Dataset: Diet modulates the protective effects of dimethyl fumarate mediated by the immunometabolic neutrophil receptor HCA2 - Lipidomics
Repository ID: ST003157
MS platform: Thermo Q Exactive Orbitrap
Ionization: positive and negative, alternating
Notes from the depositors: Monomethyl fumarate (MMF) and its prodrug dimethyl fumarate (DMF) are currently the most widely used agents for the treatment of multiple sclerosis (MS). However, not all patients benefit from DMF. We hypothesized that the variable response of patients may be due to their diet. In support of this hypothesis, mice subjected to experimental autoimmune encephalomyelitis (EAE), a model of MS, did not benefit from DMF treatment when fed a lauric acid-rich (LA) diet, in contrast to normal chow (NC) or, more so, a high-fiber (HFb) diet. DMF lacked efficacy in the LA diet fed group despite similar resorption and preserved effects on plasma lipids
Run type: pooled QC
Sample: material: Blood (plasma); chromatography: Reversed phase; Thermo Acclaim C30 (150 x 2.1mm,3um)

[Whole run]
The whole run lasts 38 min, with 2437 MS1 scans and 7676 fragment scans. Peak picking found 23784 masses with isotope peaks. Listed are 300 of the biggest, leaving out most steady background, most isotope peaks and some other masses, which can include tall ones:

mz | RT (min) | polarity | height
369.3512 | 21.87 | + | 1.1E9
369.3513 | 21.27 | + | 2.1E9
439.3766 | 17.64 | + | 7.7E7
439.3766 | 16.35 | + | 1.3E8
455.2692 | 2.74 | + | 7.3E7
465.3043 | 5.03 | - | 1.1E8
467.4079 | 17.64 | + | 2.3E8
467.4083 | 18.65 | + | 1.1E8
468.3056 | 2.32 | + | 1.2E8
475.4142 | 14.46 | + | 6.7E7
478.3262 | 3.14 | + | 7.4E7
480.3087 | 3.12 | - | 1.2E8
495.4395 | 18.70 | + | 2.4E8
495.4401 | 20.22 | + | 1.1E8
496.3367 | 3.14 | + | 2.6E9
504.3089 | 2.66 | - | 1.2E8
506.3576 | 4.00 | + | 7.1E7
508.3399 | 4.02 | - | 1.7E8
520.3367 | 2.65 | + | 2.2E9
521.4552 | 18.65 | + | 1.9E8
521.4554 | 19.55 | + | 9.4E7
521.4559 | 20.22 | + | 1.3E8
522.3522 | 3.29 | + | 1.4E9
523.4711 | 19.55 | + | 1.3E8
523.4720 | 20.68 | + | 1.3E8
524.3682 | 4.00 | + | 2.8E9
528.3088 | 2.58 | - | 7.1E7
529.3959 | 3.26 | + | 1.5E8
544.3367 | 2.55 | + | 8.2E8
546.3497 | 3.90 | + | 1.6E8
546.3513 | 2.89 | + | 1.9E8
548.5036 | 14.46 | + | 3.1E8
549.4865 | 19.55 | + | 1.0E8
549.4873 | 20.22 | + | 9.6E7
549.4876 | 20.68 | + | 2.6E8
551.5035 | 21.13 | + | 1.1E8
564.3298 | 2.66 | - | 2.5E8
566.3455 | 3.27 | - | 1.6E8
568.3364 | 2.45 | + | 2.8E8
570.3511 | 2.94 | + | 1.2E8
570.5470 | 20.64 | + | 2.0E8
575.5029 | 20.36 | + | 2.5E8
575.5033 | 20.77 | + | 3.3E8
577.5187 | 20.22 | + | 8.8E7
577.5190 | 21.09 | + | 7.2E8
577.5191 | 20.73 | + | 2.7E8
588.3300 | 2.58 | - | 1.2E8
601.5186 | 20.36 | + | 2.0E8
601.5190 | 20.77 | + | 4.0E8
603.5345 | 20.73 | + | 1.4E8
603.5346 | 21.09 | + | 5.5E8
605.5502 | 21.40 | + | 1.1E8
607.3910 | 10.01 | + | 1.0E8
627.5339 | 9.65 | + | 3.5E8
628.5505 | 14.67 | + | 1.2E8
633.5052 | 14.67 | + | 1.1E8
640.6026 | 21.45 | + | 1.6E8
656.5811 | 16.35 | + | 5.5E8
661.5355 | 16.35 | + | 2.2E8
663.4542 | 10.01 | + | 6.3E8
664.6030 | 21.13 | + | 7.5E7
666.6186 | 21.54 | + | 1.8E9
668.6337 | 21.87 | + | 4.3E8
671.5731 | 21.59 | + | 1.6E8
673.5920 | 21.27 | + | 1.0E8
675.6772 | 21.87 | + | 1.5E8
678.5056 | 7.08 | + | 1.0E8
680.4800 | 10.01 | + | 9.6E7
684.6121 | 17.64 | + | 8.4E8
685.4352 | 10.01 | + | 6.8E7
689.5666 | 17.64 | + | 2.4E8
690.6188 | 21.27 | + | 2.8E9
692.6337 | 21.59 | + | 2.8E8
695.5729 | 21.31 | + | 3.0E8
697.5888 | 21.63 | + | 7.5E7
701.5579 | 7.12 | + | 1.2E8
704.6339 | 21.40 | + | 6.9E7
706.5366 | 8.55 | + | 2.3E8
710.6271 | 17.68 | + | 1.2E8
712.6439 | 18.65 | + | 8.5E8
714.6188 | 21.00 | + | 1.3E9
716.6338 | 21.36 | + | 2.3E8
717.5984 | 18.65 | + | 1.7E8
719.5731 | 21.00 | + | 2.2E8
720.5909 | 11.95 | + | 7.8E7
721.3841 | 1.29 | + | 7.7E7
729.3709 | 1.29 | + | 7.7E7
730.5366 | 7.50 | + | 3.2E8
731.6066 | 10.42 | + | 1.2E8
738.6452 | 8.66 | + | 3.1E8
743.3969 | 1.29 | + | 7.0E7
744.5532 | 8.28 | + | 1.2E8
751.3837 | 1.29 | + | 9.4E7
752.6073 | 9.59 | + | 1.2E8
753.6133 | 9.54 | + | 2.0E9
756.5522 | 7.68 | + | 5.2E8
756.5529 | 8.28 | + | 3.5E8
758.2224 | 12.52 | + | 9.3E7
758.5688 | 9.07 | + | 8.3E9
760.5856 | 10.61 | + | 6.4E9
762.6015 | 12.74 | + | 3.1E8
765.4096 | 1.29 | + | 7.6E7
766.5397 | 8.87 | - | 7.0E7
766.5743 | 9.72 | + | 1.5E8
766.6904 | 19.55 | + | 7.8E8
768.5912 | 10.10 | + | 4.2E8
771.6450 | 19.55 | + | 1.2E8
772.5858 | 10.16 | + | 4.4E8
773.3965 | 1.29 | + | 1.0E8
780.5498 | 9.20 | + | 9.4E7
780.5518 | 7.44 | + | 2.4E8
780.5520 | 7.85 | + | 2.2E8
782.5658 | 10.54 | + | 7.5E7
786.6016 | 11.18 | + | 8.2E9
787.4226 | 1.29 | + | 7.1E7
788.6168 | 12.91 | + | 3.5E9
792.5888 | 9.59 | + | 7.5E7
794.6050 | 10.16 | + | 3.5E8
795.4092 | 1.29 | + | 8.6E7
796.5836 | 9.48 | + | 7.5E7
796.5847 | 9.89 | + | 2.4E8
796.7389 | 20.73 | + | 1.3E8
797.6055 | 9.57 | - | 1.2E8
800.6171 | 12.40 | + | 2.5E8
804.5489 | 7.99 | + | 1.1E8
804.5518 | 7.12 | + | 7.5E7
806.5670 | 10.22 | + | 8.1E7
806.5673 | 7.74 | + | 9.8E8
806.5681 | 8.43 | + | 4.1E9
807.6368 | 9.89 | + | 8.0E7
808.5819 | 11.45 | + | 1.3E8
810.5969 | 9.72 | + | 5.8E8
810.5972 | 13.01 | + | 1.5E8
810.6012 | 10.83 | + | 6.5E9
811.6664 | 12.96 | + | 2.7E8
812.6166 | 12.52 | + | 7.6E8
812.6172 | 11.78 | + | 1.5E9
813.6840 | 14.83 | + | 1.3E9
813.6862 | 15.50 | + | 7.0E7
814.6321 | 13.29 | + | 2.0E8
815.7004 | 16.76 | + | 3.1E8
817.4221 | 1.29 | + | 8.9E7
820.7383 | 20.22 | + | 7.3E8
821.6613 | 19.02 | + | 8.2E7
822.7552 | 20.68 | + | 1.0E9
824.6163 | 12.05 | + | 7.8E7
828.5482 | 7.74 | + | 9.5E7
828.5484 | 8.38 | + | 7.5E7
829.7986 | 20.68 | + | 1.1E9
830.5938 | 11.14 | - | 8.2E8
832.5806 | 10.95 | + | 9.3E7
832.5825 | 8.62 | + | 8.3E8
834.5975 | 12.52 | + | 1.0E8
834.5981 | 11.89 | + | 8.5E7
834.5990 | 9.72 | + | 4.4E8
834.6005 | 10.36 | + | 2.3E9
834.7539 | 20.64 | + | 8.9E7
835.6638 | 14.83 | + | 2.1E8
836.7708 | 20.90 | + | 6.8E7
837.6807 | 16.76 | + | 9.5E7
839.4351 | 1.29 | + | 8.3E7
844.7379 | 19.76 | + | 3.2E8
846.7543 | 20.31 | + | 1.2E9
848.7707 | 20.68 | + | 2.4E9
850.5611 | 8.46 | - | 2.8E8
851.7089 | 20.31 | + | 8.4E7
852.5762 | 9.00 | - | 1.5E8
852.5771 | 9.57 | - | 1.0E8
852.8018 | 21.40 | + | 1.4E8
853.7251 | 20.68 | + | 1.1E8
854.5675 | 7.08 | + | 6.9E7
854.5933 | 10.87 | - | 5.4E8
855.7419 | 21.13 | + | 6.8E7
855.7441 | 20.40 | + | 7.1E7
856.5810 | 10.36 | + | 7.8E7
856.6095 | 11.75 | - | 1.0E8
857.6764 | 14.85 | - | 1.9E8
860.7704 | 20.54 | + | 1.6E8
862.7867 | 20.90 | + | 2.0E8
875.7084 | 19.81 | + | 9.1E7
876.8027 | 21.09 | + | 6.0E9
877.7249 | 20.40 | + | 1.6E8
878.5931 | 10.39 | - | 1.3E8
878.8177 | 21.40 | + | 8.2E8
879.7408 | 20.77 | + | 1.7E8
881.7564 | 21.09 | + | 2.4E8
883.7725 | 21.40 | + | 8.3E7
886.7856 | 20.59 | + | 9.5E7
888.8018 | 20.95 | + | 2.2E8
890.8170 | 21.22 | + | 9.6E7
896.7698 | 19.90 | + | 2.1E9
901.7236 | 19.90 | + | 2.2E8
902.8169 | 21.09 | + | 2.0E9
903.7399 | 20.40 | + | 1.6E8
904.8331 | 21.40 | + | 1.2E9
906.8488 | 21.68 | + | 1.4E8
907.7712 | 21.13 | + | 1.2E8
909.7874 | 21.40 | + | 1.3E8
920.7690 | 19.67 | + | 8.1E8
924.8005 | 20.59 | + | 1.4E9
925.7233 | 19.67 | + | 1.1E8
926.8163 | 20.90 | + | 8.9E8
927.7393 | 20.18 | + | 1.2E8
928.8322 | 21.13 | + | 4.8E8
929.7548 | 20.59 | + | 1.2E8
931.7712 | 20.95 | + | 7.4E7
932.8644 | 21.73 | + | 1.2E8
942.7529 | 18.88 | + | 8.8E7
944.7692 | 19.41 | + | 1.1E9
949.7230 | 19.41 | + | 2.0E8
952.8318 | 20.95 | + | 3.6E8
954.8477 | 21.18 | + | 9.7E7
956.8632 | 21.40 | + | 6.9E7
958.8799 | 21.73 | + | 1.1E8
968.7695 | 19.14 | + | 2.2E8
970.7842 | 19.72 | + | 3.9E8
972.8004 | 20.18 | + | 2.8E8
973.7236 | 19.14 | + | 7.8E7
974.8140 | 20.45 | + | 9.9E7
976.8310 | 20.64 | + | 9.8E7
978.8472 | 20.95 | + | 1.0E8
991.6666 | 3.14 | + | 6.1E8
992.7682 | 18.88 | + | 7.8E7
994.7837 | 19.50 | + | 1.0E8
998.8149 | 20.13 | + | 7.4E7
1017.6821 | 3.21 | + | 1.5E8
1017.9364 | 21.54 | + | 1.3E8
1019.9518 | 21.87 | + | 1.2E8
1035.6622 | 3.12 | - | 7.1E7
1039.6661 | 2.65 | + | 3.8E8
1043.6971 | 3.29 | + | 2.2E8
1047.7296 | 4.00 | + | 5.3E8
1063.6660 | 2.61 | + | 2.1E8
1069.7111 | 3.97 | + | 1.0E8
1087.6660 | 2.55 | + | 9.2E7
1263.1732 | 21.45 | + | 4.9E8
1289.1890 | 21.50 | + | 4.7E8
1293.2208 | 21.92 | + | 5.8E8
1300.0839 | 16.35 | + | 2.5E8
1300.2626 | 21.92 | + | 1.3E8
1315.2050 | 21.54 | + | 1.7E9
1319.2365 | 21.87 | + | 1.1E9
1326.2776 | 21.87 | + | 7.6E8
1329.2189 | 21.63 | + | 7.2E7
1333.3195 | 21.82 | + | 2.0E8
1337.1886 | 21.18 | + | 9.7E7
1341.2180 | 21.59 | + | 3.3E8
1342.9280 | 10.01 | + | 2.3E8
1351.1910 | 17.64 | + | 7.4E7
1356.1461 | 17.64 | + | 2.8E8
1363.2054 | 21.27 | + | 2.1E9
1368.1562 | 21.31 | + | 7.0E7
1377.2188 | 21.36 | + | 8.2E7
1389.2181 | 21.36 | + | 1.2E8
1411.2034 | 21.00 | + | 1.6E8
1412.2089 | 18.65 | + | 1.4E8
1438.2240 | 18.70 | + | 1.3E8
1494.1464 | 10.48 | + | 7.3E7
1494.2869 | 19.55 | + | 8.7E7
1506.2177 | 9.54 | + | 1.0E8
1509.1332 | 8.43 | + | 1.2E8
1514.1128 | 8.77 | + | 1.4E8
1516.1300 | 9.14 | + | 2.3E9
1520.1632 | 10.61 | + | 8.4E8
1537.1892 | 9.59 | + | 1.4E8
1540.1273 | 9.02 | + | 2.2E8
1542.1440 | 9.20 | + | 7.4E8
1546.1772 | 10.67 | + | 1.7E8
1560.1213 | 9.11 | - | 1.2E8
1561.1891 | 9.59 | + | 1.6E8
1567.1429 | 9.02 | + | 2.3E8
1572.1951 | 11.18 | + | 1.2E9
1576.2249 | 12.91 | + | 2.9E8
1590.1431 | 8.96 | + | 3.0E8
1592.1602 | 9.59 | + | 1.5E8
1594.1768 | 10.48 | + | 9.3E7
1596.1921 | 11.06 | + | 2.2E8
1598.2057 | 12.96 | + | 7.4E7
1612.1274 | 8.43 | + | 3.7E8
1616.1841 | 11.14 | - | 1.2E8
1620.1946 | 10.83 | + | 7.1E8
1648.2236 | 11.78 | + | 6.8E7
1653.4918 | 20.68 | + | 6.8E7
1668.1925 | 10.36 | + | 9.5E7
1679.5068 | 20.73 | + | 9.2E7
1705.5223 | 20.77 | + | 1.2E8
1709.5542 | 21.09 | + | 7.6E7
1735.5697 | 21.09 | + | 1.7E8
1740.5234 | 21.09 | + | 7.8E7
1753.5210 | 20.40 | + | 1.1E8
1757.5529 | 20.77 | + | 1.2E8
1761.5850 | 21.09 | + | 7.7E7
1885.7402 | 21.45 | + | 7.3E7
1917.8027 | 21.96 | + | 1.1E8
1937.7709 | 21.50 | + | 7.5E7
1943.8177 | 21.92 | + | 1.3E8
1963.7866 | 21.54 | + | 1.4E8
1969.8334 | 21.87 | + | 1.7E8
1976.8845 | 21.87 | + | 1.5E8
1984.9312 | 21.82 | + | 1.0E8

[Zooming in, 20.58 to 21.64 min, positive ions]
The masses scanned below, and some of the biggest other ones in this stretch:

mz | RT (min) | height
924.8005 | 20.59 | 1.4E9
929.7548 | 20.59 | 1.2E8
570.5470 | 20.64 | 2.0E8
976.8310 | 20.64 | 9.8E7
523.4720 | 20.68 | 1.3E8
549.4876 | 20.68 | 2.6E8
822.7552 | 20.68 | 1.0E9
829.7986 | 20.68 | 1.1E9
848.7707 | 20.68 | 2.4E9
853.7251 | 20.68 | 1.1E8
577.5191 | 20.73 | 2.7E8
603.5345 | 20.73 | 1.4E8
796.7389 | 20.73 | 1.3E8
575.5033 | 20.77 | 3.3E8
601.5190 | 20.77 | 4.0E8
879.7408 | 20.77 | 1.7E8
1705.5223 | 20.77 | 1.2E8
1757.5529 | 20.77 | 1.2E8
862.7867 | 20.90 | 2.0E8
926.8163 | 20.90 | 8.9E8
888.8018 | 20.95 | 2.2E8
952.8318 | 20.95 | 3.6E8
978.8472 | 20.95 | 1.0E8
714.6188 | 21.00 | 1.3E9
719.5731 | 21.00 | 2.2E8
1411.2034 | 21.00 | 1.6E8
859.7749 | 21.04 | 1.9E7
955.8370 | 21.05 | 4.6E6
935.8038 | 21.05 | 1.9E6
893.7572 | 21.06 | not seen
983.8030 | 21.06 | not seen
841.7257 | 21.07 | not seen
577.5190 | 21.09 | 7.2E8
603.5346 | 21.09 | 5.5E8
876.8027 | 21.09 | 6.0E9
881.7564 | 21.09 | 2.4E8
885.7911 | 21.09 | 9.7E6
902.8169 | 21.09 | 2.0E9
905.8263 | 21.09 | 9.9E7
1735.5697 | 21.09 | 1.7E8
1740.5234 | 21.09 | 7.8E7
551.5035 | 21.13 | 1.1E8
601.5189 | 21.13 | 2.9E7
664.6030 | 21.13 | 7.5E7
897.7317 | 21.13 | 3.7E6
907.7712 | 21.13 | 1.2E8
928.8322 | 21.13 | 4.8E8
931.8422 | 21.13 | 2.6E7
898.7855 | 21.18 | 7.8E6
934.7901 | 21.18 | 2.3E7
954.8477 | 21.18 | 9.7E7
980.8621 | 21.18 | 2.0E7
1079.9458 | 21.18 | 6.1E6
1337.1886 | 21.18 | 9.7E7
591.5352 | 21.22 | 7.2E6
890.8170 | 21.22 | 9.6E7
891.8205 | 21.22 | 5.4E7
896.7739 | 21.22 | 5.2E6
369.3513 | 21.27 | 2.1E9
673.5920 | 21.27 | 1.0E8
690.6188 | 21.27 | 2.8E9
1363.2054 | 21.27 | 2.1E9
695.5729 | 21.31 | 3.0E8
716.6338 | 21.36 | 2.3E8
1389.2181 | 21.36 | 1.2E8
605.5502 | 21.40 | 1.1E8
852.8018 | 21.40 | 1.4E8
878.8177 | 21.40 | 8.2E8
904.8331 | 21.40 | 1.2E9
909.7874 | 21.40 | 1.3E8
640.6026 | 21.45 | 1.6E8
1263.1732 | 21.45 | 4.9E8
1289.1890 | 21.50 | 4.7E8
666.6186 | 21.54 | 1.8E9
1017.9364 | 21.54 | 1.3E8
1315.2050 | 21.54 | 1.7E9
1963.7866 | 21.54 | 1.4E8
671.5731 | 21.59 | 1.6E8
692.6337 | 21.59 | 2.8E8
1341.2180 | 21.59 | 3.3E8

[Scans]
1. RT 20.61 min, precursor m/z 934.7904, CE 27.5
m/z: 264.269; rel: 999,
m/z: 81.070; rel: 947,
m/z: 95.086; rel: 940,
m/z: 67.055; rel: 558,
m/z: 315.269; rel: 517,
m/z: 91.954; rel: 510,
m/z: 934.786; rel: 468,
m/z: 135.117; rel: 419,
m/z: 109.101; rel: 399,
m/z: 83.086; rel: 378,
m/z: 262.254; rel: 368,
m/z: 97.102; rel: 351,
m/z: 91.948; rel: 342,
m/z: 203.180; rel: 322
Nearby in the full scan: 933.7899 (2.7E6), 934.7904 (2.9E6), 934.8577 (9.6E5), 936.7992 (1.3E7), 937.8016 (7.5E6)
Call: Composition C58H105NNaO6+; not identified further. Another ion of the same compound would help confirm this. (p = 0.93).
Fragment ions: 67.055 C5H7+; 81.070 C6H9+; 83.086 C6H11+; 95.086 C7H11+; 97.102 C7H13+; 109.101 C8H13+; 135.117 C10H15+; 203.180 C15H23+; 262.254 C18H32N+; 934.786 precursor

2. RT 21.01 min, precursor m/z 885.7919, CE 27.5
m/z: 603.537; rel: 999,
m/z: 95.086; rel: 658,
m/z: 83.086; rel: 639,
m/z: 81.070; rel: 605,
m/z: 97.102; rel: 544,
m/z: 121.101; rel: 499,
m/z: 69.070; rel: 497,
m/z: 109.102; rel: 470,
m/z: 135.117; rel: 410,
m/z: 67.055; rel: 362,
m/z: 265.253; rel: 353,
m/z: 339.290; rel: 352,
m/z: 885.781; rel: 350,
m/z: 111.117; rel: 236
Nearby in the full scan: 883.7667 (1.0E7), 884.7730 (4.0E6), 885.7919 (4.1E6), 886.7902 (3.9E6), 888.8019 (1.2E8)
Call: Likely formula C57H104O6 ([M+H]+, ion C57H105O6+). (p = 0.99). Class: Glycerolipids.
Fragment ions: 67.055 C5H7+; 69.070 C5H9+; 81.070 C6H9+; 83.086 C6H11+; 95.086 C7H11+; 97.102 C7H13+; 109.102 C8H13+; 111.117 C8H15+; 121.101 C9H13+; 135.117 C10H15+; 265.253 C18H33O+; 339.290 C21H39O3+; 603.537 C39H71O4+

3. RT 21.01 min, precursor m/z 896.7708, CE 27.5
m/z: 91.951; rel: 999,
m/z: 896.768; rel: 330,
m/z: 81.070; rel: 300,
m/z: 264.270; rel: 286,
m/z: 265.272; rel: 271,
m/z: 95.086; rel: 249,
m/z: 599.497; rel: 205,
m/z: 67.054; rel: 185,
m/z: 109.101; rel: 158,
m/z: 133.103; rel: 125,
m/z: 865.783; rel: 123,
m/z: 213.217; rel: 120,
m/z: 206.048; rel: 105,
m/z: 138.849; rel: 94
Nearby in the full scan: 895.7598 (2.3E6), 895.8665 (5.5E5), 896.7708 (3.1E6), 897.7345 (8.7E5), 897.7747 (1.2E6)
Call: Ion formula probably C57H102NO6+. This scan alone may not settle the call. Much of the strong signal is not assigned to this ion.

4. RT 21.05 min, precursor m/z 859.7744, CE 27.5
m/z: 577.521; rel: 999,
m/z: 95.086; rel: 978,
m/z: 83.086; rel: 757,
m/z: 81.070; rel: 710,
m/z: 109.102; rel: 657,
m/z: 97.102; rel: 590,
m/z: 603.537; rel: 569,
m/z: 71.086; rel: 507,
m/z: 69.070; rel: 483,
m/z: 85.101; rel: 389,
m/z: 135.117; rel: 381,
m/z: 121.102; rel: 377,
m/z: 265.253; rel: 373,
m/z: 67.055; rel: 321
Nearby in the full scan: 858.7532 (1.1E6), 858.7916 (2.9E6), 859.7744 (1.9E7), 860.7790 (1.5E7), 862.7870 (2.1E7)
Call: Likely formula C55H102O6 ([M+H]+, ion C55H103O6+). (p = 0.99). Class: Glycerolipids.
Fragment ions: 67.055 C5H7+; 69.070 C5H9+; 71.086 C5H11+; 81.070 C6H9+; 83.086 C6H11+; 85.101 C6H13+; 95.086 C7H11+; 97.102 C7H13+; 109.102 C8H13+; 121.102 C9H13+; 135.117 C10H15+; 265.253 C18H33O+; 577.521 C37H69O4+; 603.537 C39H71O4+

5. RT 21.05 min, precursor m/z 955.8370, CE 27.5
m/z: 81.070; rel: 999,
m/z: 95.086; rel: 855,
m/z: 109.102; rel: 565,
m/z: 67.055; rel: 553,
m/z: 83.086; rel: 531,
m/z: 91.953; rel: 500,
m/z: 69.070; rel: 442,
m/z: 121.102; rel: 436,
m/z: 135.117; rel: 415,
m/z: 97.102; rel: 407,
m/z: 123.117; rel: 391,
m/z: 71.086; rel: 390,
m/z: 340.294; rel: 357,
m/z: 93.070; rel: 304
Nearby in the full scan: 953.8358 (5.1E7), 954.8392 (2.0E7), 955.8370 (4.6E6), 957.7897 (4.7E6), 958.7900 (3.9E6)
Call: Composition C60H111N2O6+; not identified further. Another ion of the same compound would help confirm this. (p = 0.91).
Fragment ions: 67.055 C5H7+; 69.070 C5H9+; 71.086 C5H11+; 81.070 C6H9+; 83.086 C6H11+; 93.070 C7H9+; 95.086 C7H11+; 97.102 C7H13+; 109.102 C8H13+; 121.102 C9H13+; 123.117 C9H15+; 135.117 C10H15+

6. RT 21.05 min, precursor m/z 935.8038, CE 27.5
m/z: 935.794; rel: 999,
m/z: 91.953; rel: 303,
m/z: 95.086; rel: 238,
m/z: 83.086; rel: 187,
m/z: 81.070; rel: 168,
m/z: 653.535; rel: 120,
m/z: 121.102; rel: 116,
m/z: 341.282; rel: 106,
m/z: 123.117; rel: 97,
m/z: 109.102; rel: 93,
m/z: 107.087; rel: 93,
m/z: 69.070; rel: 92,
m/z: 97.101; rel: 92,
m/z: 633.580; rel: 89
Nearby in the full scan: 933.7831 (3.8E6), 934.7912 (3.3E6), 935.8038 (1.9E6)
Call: Low-mass fragments fit 123.117 C9H15+, 121.102 C9H13+, 109.102 C8H13+, 107.087 C8H11+, 97.101 C7H13+, 95.086 C7H11+, 83.086 C6H11+, 81.070 C6H9+, 69.070 C5H9+. No confident formula. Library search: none.

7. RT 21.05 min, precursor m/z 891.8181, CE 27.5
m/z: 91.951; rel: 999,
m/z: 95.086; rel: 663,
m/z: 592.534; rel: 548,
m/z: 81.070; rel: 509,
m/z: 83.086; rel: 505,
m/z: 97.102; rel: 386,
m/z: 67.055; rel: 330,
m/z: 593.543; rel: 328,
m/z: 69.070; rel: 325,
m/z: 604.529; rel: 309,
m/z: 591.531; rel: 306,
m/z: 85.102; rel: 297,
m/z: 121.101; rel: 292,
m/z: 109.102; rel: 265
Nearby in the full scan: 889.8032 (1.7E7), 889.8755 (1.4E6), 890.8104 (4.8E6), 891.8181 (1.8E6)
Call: Composition C56H108NO6+; not identified further. The selected precursor is its M+1 isotope peak. (p = 0.95)

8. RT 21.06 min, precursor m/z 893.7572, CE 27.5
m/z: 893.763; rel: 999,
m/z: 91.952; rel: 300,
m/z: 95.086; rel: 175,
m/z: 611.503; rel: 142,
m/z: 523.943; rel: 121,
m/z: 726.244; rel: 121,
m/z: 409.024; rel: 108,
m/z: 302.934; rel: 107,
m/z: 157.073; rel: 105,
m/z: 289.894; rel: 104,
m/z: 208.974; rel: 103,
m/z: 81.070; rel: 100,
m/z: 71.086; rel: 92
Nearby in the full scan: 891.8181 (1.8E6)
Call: Ion formula probably C56H102NaO6+. This scan alone may not settle the call.

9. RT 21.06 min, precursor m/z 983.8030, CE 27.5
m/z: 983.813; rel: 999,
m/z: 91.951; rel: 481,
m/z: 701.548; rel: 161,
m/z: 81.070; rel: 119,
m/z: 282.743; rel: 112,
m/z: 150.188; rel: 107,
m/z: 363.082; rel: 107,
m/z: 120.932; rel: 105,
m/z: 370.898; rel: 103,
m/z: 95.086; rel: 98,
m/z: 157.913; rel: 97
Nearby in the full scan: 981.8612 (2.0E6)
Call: Composition C63H108NaO6+; not identified further. This scan alone may not settle the call.

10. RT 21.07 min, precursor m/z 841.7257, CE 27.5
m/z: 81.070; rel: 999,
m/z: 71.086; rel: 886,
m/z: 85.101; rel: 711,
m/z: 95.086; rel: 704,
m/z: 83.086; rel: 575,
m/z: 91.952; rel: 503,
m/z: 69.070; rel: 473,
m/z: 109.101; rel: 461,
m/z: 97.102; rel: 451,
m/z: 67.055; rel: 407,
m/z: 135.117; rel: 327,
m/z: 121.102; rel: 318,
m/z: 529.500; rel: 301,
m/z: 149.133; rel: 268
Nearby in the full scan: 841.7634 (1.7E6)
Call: Ion formula probably C52H98NaO6+.
Fragment ions: 67.055 C5H7+; 69.070 C5H9+; 71.086 C5H11+; 81.070 C6H9+; 83.086 C6H11+; 85.101 C6H13+; 95.086 C7H11+; 97.102 C7H13+; 109.101 C8H13+; 121.102 C9H13+; 135.117 C10H15+; 149.133 C11H17+

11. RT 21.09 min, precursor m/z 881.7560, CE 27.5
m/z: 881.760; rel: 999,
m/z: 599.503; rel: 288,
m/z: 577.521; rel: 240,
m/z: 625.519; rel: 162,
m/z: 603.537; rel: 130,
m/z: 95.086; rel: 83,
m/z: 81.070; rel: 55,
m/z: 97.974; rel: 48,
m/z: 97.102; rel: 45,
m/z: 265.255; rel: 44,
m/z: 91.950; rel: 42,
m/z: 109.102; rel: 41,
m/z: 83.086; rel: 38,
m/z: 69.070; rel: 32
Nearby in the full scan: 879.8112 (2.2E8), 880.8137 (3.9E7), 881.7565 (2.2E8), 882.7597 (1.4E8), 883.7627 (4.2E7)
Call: Likely formula C55H102O6 ([M+Na]+, ion C55H102NaO6+). (p = 0.94). Class: Glycerolipids.
Fragment ions: 69.070 C5H9+; 81.070 C6H9+; 83.086 C6H11+; 95.086 C7H11+; 97.102 C7H13+; 109.102 C8H13+; 265.255 C18H33O+; 625.519 C39H70NaO4+; 881.760 precursor

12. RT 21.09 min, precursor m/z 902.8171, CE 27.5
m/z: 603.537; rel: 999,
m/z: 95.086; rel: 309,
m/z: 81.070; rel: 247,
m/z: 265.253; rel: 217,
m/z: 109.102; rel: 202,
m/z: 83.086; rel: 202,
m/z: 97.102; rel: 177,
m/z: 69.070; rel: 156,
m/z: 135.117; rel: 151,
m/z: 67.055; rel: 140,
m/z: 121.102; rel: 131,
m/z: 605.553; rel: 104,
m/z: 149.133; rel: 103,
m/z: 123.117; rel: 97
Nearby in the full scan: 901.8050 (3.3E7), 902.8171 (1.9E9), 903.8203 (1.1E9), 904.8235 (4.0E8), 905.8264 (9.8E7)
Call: Elutes with scan 2, and together they fit one molecule, C57H104O6, as [M+H]+ there and [M+NH4]+ here. Level 3: TG 54:3 | C57H104O6 | [M+NH4]+.
Fragment ions: 67.055 C5H7+; 69.070 C5H9+; 81.070 C6H9+; 83.086 C6H11+; 95.086 C7H11+; 97.102 C7H13+; 109.102 C8H13+; 121.102 C9H13+; 123.117 C9H15+; 135.117 C10H15+; 149.133 C11H17+; 265.253 C18H33O+; 603.537 C39H71O4+; 605.553 C39H73O4+

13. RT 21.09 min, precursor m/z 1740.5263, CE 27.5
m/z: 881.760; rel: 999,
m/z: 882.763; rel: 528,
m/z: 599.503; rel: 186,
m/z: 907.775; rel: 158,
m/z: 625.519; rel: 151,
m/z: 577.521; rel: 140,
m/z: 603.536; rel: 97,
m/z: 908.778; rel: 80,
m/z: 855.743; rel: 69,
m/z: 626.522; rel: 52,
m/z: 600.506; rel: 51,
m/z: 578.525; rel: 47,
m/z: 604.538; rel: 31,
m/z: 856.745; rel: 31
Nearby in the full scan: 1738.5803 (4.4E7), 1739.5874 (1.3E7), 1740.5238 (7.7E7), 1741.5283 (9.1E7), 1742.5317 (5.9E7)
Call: Appears at about the same time as scan 11, and the two masses fit one molecule, C55H102O6, as [M+Na]+ there and [2M+Na]+ here. So this ion is probably C110H204NaO12+.

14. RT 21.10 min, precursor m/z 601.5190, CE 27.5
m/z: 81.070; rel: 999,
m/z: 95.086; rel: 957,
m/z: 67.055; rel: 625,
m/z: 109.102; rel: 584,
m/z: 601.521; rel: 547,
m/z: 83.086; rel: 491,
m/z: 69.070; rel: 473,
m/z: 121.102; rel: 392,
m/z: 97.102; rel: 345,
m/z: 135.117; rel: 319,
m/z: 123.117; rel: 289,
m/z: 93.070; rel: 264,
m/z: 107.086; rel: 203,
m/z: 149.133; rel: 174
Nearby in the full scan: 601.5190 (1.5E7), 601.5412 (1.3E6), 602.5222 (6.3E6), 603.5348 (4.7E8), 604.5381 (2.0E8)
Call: Likely formula C39H70O5 ([M+H-H2O]+, ion C39H69O4+). (p = 0.90).
Fragment ions: 67.055 C5H7+; 69.070 C5H9+; 81.070 C6H9+; 83.086 C6H11+; 93.070 C7H9+; 95.086 C7H11+; 97.102 C7H13+; 107.086 C8H11+; 109.102 C8H13+; 121.102 C9H13+; 123.117 C9H15+; 135.117 C10H15+; 149.133 C11H17+; 601.521 precursor

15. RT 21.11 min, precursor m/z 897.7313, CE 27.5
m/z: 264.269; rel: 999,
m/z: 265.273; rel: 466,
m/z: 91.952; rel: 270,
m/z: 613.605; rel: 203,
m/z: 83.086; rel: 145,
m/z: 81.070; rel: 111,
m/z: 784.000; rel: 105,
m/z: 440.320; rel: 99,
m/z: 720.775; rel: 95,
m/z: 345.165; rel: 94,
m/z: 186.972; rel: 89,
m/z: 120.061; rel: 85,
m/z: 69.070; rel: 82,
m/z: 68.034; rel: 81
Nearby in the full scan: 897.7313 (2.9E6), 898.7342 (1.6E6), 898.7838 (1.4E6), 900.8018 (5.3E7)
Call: Comes out with scan 11, and the two masses fit one molecule, C55H102O6, as [M+Na]+ there and [M+K]+ here. The ion is then C55H102KO6+.

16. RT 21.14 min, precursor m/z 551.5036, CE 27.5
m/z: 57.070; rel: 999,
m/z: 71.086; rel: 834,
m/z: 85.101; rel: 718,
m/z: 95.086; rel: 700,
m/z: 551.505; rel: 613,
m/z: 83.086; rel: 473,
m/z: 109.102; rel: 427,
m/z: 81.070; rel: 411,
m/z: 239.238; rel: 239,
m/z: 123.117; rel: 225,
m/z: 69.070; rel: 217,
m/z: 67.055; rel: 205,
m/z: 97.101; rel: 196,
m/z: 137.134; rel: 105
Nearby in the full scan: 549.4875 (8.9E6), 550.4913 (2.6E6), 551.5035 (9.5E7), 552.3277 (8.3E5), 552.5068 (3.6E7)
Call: Composition C35H67O4+; not identified further. (p = 1.00). Class: Glycerolipids.
Fragment ions: 57.070 C4H9+; 67.055 C5H7+; 69.070 C5H9+; 71.086 C5H11+; 81.070 C6H9+; 83.086 C6H11+; 85.101 C6H13+; 95.086 C7H11+; 97.101 C7H13+; 109.102 C8H13+; 123.117 C9H15+; 137.134 C10H17+; 239.238 C16H31O+; 551.505 precursor

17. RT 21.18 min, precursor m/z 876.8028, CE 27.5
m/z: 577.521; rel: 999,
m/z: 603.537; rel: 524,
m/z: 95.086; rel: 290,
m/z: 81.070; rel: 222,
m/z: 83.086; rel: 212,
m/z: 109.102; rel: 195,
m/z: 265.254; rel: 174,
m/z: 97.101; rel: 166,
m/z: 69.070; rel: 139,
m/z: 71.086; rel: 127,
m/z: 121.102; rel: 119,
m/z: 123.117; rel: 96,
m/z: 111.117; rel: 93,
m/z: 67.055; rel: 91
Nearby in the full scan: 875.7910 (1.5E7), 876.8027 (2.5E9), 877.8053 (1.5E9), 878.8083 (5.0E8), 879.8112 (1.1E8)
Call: Comes out with scan 11, and the two masses fit one molecule, C55H102O6, as [M+Na]+ there and [M+NH4]+ here. [M+NH4]+ of TG 52:2, C55H102O6 (rule-based lipid annotation).
Fragment ions: 67.055 C5H7+; 69.070 C5H9+; 71.086 C5H11+; 81.070 C6H9+; 83.086 C6H11+; 95.086 C7H11+; 97.101 C7H13+; 109.102 C8H13+; 111.117 C8H15+; 121.102 C9H13+; 123.117 C9H15+; 265.254 C18H33O+; 577.521 C37H69O4+; 603.537 C39H71O4+

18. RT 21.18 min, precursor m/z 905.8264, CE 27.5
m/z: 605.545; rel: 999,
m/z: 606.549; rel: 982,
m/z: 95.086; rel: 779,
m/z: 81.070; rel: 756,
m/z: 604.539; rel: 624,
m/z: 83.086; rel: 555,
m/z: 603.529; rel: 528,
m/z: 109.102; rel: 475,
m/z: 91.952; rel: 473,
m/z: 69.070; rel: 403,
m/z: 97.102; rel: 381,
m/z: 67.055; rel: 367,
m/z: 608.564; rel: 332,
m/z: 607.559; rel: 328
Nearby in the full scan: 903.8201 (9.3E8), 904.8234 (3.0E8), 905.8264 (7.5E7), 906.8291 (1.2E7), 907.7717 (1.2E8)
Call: Composition C56H109N2O6+; not identified further. Another ion of the same compound would help confirm this. (p = 0.98).
Fragment ions: 67.055 C5H7+; 69.070 C5H9+; 81.070 C6H9+; 83.086 C6H11+; 95.086 C7H11+; 97.102 C7H13+; 109.102 C8H13+; 603.529 C34H71N2O6+; 605.545 C34H73N2O6+; 606.549 C38H72NO4+; 608.564 C38H74NO4+

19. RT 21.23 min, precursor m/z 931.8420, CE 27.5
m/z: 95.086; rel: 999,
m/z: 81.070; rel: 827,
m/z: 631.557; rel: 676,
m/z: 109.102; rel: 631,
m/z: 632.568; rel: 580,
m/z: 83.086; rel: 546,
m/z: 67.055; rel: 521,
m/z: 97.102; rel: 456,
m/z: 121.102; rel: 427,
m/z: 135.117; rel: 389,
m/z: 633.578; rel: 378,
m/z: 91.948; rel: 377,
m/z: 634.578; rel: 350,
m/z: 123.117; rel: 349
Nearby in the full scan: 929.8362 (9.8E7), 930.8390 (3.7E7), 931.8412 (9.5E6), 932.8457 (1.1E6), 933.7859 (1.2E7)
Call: Composition C58H111N2O6+; not identified further. Another ion of the same compound would help confirm this. (p = 0.93).
Fragment ions: 67.055 C5H7+; 81.070 C6H9+; 83.086 C6H11+; 95.086 C7H11+; 97.102 C7H13+; 109.102 C8H13+; 121.102 C9H13+; 123.117 C9H15+; 135.117 C10H15+; 632.568 C40H74NO4+; 633.578 C36H77N2O6+; 634.578 C40H76NO4+

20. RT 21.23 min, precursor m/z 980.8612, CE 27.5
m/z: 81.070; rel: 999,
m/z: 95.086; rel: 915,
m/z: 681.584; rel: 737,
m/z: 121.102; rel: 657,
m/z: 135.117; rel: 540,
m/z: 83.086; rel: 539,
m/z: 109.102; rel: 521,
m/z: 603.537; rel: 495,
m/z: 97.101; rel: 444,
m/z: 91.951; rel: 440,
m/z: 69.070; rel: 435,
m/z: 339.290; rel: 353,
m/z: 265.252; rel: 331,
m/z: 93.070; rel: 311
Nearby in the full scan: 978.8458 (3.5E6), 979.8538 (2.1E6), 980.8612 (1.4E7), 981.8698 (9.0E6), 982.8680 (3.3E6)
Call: Lipid: TG 60:6 (C63H110O6, [M+NH4]+).
Fragment ions: 69.070 C5H9+; 81.070 C6H9+; 83.086 C6H11+; 93.070 C7H9+; 95.086 C7H11+; 97.101 C7H13+; 109.102 C8H13+; 121.102 C9H13+; 135.117 C10H15+; 265.252 C18H33O+; 339.290 C21H39O3+; 603.537 C39H71O4+; 681.584 C45H77O4+

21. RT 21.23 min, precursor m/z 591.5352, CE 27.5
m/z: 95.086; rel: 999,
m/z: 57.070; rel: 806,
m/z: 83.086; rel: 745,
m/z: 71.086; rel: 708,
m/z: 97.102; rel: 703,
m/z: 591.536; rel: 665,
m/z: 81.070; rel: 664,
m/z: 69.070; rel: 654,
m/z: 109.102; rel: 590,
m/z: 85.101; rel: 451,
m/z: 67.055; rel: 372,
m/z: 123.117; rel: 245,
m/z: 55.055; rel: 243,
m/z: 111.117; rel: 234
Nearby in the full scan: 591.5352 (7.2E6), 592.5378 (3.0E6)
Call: Composition C38H71O4+; not identified further. (p = 1.00). Class: Glycerolipids.
Fragment ions: 55.055 C4H7+; 57.070 C4H9+; 67.055 C5H7+; 69.070 C5H9+; 71.086 C5H11+; 81.070 C6H9+; 83.086 C6H11+; 85.101 C6H13+; 95.086 C7H11+; 97.102 C7H13+; 109.102 C8H13+; 111.117 C8H15+; 123.117 C9H15+; 591.536 precursor

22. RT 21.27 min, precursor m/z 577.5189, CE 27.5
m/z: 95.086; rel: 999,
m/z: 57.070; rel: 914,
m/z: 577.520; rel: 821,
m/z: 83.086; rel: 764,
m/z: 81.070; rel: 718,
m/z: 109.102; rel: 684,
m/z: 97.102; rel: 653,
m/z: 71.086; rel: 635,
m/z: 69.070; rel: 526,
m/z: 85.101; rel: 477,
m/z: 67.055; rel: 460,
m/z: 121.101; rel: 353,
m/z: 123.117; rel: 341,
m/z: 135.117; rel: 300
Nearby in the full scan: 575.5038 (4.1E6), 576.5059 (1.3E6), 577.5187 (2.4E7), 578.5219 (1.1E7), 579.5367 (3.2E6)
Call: Elutes with scan 17, whose fragments include this mass, so it may be a piece broken off in the ion source. Without that clue: Composition C37H69O4+; not identified further. (p = 1.00).
Fragment ions: 57.070 C4H9+; 67.055 C5H7+; 69.070 C5H9+; 71.086 C5H11+; 81.070 C6H9+; 83.086 C6H11+; 85.101 C6H13+; 95.086 C7H11+; 97.102 C7H13+; 109.102 C8H13+; 121.101 C9H13+; 123.117 C9H15+; 135.117 C10H15+; 577.520 precursor

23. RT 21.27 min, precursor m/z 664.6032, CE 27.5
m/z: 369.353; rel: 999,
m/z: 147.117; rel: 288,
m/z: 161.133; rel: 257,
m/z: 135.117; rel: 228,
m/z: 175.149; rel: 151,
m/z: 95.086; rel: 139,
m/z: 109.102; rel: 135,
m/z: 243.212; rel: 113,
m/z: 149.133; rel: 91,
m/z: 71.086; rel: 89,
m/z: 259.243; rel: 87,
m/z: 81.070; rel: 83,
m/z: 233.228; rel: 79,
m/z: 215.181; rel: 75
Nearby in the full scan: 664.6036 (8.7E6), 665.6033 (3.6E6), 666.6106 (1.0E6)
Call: Level 3: CE 18:3 | C45H74O2 | [M+NH4]+.
Fragment ions: 71.086 C5H11+; 81.070 C6H9+; 95.086 C7H11+; 109.102 C8H13+; 135.117 C10H15+; 147.117 C11H15+; 149.133 C11H17+; 161.133 C12H17+; 175.149 C13H19+; 215.181 C16H23+; 233.228 C17H29+; 243.212 C18H27+; 259.243 C19H31+; 369.353 C27H45+

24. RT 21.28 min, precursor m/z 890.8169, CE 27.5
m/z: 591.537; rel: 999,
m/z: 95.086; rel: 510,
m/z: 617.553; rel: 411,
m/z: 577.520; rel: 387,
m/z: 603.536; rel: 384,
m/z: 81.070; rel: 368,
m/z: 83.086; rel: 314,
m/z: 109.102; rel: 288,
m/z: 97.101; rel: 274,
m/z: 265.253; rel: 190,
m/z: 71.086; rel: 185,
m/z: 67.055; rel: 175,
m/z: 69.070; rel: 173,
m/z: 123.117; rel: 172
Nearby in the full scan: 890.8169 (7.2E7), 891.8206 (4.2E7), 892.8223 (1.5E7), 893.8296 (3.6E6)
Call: Lipid: TG 53:2 (C56H104O6, [M+NH4]+).
Fragment ions: 67.055 C5H7+; 69.070 C5H9+; 71.086 C5H11+; 81.070 C6H9+; 83.086 C6H11+; 95.086 C7H11+; 97.101 C7H13+; 109.102 C8H13+; 123.117 C9H15+; 265.253 C18H33O+; 577.520 C37H69O4+; 591.537 C38H71O4+; 603.536 C39H71O4+; 617.553 C40H73O4+

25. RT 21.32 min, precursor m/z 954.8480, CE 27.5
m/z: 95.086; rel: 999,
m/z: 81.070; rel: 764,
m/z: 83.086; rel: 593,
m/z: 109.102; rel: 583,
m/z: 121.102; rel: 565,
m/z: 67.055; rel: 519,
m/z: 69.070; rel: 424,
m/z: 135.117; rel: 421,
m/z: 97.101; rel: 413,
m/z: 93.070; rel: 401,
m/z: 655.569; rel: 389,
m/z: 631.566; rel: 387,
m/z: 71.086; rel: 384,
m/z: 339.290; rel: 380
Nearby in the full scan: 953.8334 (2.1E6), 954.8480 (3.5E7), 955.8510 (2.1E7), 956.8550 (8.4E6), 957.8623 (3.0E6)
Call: Composition C61H112NO6+; not identified further. (p = 0.99). Class: Glycerolipids.
Fragment ions: 67.055 C5H7+; 69.070 C5H9+; 71.086 C5H11+; 81.070 C6H9+; 83.086 C6H11+; 93.070 C7H9+; 95.086 C7H11+; 97.101 C7H13+; 109.102 C8H13+; 121.102 C9H13+; 135.117 C10H15+; 339.290 C21H39O3+; 631.566 C41H75O4+; 655.569 C43H75O4+

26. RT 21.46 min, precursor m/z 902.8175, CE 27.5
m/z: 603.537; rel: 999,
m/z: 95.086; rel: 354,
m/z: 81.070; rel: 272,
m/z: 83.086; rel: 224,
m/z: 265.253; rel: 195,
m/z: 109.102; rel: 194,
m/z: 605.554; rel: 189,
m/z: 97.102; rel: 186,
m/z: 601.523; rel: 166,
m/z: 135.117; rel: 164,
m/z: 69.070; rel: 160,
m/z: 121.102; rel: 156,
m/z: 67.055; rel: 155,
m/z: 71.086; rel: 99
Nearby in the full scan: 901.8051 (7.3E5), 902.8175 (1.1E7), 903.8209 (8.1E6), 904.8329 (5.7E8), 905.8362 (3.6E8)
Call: This mass peaks at the same time as that of scan 2, and together they fit one molecule, C57H104O6, as [M+H]+ there and [M+NH4]+ here. [M+NH4]+ of TG 54:3, C57H104O6 (rule-based lipid annotation).
Fragment ions: 67.055 C5H7+; 69.070 C5H9+; 71.086 C5H11+; 81.070 C6H9+; 83.086 C6H11+; 95.086 C7H11+; 97.102 C7H13+; 109.102 C8H13+; 121.102 C9H13+; 135.117 C10H15+; 265.253 C18H33O+; 601.523 C39H69O4+; 603.537 C39H71O4+; 605.554 C39H73O4+

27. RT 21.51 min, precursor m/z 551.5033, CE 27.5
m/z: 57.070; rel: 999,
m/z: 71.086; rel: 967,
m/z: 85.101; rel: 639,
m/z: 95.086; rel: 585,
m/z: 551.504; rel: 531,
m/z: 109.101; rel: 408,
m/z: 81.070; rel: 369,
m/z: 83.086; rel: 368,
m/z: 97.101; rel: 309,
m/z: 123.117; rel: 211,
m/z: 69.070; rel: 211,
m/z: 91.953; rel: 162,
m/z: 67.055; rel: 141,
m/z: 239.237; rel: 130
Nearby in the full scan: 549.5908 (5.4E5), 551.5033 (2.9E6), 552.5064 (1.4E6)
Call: Ion formula probably C35H67O4+.
Fragment ions: 57.070 C4H9+; 67.055 C5H7+; 69.070 C5H9+; 71.086 C5H11+; 81.070 C6H9+; 83.086 C6H11+; 85.101 C6H13+; 95.086 C7H11+; 97.101 C7H13+; 109.101 C8H13+; 123.117 C9H15+; 239.237 C16H31O+; 551.504 precursor

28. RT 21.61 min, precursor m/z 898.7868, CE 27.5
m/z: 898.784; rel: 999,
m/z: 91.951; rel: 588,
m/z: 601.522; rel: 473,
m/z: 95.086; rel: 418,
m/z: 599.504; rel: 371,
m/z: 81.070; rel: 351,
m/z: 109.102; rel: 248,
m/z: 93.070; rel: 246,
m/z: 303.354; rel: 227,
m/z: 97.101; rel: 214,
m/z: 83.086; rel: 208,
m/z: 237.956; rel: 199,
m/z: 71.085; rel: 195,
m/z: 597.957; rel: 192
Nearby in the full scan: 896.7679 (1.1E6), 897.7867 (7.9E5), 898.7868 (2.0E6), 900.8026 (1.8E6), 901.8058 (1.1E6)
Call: Composition C57H104NO6+; not identified further. (p = 0.99).
Fragment ions: 71.085 C5H11+; 81.070 C6H9+; 83.086 C6H11+; 93.070 C7H9+; 95.086 C7H11+; 97.101 C7H13+; 109.102 C8H13+; 599.504 C39H67O4+; 601.522 C39H69O4+; 898.784 precursor

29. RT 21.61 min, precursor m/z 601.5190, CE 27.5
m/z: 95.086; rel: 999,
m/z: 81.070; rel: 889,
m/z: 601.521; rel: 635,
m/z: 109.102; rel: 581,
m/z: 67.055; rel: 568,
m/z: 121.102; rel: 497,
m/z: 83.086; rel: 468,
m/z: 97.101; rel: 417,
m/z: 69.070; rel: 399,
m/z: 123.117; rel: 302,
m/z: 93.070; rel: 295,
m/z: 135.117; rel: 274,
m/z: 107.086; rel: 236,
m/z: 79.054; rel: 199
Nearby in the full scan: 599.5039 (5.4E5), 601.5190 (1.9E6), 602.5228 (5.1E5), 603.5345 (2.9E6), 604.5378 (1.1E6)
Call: Likely formula C39H70O5 ([M+H-H2O]+, ion C39H69O4+). (p = 0.89). Class: Glycerolipids.
Fragment ions: 67.055 C5H7+; 69.070 C5H9+; 79.054 C6H7+; 81.070 C6H9+; 83.086 C6H11+; 93.070 C7H9+; 95.086 C7H11+; 97.101 C7H13+; 107.086 C8H11+; 109.102 C8H13+; 121.102 C9H13+; 123.117 C9H15+; 135.117 C10H15+; 601.521 precursor

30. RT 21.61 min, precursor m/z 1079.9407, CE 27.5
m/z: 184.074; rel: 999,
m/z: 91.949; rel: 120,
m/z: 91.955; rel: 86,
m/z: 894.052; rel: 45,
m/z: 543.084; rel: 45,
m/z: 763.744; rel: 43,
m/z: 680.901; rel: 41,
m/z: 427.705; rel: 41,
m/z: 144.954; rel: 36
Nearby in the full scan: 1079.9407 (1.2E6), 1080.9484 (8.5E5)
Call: Ion formula probably C65H128N2O7P+. This scan alone may not settle the call. (p = 0.70).
Fragment ions: 184.074 C5H15NO4P+

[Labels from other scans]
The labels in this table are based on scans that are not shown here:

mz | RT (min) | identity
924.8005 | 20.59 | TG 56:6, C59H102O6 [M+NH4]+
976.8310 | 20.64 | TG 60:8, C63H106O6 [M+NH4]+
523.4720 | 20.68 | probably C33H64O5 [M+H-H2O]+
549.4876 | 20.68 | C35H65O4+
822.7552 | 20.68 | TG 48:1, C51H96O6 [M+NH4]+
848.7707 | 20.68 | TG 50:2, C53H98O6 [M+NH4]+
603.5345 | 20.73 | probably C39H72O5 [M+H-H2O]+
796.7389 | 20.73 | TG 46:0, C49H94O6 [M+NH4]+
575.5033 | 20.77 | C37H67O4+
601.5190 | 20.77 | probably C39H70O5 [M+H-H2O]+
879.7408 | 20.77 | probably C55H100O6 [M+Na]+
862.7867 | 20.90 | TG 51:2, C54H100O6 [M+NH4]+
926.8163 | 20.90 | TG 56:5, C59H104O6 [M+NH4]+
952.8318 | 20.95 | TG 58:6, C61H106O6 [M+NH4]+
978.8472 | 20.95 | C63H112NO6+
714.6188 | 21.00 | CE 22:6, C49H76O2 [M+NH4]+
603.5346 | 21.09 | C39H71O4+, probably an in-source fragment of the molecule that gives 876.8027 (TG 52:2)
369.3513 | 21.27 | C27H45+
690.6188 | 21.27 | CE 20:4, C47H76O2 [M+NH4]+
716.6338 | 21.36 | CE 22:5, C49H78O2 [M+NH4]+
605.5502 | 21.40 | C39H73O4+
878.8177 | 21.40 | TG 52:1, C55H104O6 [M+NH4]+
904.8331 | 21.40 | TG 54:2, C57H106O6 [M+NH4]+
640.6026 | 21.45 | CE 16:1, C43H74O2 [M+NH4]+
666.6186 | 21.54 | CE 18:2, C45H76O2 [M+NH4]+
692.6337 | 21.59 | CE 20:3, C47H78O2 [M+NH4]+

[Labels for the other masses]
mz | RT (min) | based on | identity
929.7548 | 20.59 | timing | probably [M+Na]+ of the molecule that gives 924.8005 (TG 56:6)
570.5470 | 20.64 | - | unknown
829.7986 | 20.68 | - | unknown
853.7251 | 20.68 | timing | probably [M+Na]+ of the molecule that gives 848.7707 (TG 50:2)
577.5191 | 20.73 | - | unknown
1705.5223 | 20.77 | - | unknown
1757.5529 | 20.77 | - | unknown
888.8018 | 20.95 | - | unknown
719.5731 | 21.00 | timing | probably [M+Na]+ of the molecule that gives 714.6188 (CE 22:6)
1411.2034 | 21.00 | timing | probably [2M+NH4]+ of the molecule that gives 714.6188 (CE 22:6)
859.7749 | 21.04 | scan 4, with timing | probably [M+H]+ of the molecule that gives 876.8027 (TG 52:2)
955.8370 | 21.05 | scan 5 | probably C60H111N2O6+
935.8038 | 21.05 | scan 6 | unknown
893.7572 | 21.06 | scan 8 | tentatively C56H102NaO6+ (not in the survey scan, so doubtful)
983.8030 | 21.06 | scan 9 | probably C63H108NaO6+ (not in the survey scan, so doubtful)
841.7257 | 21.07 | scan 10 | tentatively C52H98NaO6+ (not in the survey scan, so doubtful)
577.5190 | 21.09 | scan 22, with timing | C37H69O4+, probably an in-source fragment of the molecule that gives 876.8027 (TG 52:2)
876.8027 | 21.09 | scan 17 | TG 52:2, C55H102O6 [M+NH4]+
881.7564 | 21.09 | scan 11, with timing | probably [M+Na]+ of the molecule that gives 876.8027 (TG 52:2)
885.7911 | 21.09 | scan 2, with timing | probably [M+H]+ of the molecule that gives 902.8169 (TG 54:3)
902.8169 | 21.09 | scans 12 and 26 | TG 54:3, C57H104O6 [M+NH4]+
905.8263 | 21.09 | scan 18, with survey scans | probably an isotope peak of 902.8169, and not the ion that its scan alone suggests
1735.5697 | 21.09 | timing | probably [2M+NH4]+ of the molecule that gives 876.8027 (TG 52:2)
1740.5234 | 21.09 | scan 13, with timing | probably [2M+Na]+ of the molecule that gives 876.8027 (TG 52:2)
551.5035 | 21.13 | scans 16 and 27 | C35H67O4+
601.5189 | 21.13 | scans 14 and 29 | probably C39H70O5 [M+H-H2O]+
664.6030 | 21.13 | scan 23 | CE 18:3, C45H74O2 [M+NH4]+
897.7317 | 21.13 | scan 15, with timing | probably [M+K]+ of the molecule that gives 876.8027 (TG 52:2)
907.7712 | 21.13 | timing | probably [M+Na]+ of the molecule that gives 902.8169 (TG 54:3)
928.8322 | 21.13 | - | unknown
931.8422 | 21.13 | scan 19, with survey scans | probably an isotope peak of 928.8322, and not the ion that its scan alone suggests
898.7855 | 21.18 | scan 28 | C57H104NO6+
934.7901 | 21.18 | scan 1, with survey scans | probably an isotope peak of 933.7872, and not the ion that its scan alone suggests
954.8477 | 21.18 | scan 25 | C61H112NO6+
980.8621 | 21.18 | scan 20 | TG 60:6, C63H110O6 [M+NH4]+
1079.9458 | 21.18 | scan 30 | tentatively C65H128N2O7P+
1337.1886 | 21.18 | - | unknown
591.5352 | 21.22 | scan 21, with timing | C38H71O4+, probably an in-source fragment of the molecule that gives 890.8170 (TG 53:2)
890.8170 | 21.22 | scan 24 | TG 53:2, C56H104O6 [M+NH4]+
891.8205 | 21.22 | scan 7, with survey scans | probably an isotope peak of 890.8170
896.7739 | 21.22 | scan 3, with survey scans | probably an isotope peak of 895.7720, and not the ion that its scan alone suggests
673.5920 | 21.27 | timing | probably [M+H]+ of the molecule that gives 690.6188 (CE 20:4)
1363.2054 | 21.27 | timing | probably [2M+NH4]+ of the molecule that gives 690.6188 (CE 20:4)
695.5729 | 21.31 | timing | probably [M+Na]+ of the molecule that gives 690.6188 (CE 20:4)
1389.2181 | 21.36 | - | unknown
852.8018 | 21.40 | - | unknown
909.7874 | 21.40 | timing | probably [M+Na]+ of the molecule that gives 904.8331 (TG 54:2)
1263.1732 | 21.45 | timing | probably [2M+NH4]+ of the molecule that gives 640.6026 (CE 16:1)
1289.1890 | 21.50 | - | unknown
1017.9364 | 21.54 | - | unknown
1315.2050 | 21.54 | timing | probably [2M+NH4]+ of the molecule that gives 666.6186 (CE 18:2)
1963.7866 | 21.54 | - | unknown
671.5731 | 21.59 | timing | probably [M+Na]+ of the molecule that gives 666.6186 (CE 18:2)
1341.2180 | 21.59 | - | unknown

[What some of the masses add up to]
- At 20.59 min, 2 masses probably come from one molecule, TG 56:6 (C59H102O6): 924.8005 [M+NH4]+ and 929.7548 [M+Na]+.
- At 20.68 min, 2 masses probably come from one molecule, TG 50:2 (C53H98O6): 848.7707 [M+NH4]+ and 853.7251 [M+Na]+.
- At 21.00 min, 3 masses probably come from one molecule, CE 22:6 (C49H76O2): 714.6188 [M+NH4]+, 719.5731 [M+Na]+ and 1411.2034 [2M+NH4]+.
- At 21.09 min, 8 masses probably come from one molecule, TG 52:2 (C55H102O6): 876.8027 [M+NH4]+, 859.7749 [M+H]+, 881.7564 [M+Na]+, 897.7317 [M+K]+, 1740.5234 [2M+Na]+, 1735.5697 [2M+NH4]+, 577.5190 fragment and 603.5346 fragment.
- At 21.09 min, 3 masses probably come from one molecule, TG 54:3 (C57H104O6): 902.8169 [M+NH4]+, 885.7911 [M+H]+ and 907.7712 [M+Na]+.
- At 21.22 min, 2 masses probably come from one molecule, TG 53:2 (C56H104O6): 890.8170 [M+NH4]+ and 591.5352 fragment.
- At 21.27 min, 4 masses probably come from one molecule, CE 20:4 (C47H76O2): 690.6188 [M+NH4]+, 673.5920 [M+H]+, 695.5729 [M+Na]+ and 1363.2054 [2M+NH4]+.
- At 21.40 min, 2 masses probably come from one molecule, TG 54:2 (C57H106O6): 904.8331 [M+NH4]+ and 909.7874 [M+Na]+.
- At 21.45 min, 2 masses probably come from one molecule, CE 16:1 (C43H74O2): 640.6026 [M+NH4]+ and 1263.1732 [2M+NH4]+.
- At 21.54 min, 3 masses probably come from one molecule, CE 18:2 (C45H76O2): 666.6186 [M+NH4]+, 671.5731 [M+Na]+ and 1315.2050 [2M+NH4]+.